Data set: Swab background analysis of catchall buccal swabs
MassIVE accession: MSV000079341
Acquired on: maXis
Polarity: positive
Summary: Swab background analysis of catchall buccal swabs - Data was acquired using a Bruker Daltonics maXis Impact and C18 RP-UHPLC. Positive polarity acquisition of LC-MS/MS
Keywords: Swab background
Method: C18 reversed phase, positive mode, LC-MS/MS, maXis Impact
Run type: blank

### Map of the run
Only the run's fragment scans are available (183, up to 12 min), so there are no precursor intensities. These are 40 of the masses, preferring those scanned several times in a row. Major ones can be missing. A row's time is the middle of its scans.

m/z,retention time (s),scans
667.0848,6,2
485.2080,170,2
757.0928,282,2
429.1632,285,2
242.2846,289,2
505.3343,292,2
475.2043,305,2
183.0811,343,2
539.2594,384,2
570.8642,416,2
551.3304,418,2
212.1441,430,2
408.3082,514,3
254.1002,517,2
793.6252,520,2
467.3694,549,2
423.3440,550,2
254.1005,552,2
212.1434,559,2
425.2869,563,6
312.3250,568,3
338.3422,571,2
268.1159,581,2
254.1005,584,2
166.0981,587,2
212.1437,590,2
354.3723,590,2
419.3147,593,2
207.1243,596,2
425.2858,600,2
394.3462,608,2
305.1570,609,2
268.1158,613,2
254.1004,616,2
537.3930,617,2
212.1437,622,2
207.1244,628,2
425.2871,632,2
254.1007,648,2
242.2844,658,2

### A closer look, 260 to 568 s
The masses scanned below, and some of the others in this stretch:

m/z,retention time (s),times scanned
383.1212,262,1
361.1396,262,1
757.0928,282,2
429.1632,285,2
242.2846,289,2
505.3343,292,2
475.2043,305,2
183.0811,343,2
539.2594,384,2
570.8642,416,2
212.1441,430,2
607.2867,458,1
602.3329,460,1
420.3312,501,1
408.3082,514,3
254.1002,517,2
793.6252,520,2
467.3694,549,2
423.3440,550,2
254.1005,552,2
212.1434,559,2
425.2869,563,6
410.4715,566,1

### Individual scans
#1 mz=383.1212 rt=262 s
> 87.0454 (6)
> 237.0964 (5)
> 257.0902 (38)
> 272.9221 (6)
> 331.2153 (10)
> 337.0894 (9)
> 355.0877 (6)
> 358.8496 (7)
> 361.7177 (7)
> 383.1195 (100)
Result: Ion formula probably C18H20N2NaO6+. This ion alone may not settle the call.

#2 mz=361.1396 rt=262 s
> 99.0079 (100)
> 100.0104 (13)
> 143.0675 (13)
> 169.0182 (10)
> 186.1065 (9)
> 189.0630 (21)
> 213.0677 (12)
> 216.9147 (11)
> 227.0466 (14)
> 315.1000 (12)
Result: Ion C18H21N2O6+, likely [M+H]+ of C18H20N2O6; structure open. Estimated probability 0.75.
Peak assignments: 99.0079: C4H3O3+; 227.0466: C12H7N2O3+; 315.1000: C16H15N2O5+ (C2H6O lost)

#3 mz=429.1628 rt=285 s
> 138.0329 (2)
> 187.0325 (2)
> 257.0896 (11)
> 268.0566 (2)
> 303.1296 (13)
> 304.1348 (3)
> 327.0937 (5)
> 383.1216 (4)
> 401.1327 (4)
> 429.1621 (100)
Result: Neutral losses: C2H4 to 401.1327, C2H6O to 383.1216.

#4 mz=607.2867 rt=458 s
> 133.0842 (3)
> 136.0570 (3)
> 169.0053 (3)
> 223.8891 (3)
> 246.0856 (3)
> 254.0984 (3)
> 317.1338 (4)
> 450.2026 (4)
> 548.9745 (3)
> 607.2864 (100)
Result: Ion formula probably C33H44NaO9+. This ion alone may not settle the call.

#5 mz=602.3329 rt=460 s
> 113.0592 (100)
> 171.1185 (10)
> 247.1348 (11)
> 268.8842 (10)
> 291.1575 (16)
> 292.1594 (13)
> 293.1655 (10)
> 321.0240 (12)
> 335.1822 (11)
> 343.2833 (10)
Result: Ion C33H48NO9+, likely [M+NH4]+ of C33H44O9; structure open. Estimated probability 0.75. Class: Benzene and substituted derivatives.
Peak assignments: 113.0592: C6H9O2+; 171.1185: C13H15+; 247.1348: C15H19O3+; 291.1575: C17H23O4+; 321.0240: C14H9O9+; 335.1822: C19H27O5+; 343.2833: C20H39O4+
Ranked candidates for C33H44O9 [M+NH4]+: C=C(C)C(=O)OCCOCCOCCOc1ccc(C(C)(C)c2ccc(OCCOCCOC(=O)C(=C)C)cc2)cc1: 0.38; something else: 0.62

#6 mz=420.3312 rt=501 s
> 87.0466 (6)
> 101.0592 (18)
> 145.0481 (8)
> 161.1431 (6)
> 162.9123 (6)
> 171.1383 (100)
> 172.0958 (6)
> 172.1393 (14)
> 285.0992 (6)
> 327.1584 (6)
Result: Candidate ion formulas, none certain: C22H46NO6+, score 0.30.

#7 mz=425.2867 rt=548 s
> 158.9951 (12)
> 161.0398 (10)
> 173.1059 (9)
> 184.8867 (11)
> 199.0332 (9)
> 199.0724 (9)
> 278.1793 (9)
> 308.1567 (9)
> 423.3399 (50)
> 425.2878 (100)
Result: No confident match or formula.

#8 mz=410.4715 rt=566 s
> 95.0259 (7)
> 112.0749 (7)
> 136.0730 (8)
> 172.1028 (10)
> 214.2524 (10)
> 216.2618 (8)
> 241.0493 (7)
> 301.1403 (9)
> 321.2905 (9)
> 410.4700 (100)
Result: Ion formula probably C28H60N+.

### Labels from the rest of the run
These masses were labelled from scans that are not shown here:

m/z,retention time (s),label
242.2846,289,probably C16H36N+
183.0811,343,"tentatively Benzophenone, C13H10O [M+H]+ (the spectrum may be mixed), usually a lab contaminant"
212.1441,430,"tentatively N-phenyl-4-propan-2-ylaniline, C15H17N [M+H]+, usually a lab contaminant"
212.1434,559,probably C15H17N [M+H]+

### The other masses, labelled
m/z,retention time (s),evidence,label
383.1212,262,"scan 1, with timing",probably [M+Na]+ of the molecule that gives 361.1396 (C18H20N2O6)
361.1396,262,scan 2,probably C18H20N2O6 [M+H]+
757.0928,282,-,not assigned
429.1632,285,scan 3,not assigned
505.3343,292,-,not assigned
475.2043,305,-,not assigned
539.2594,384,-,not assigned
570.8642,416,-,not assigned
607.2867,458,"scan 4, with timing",probably [M+Na]+ of the molecule that gives 602.3329 (C33H44O9)
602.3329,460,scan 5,probably C33H44O9 [M+NH4]+
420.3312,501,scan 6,not assigned
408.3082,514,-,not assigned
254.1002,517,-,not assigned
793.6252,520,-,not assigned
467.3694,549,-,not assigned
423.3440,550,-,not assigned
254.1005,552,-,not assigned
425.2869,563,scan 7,not assigned
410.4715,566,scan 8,tentatively C28H60N+

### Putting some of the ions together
- At 262 s, 2 masses probably come from one molecule, C18H20N2O6: 361.1396 [M+H]+ and 383.1212 [M+Na]+.
- At 460 s, 2 masses probably come from one molecule, C33H44O9: 602.3329 [M+NH4]+ and 607.2867 [M+Na]+.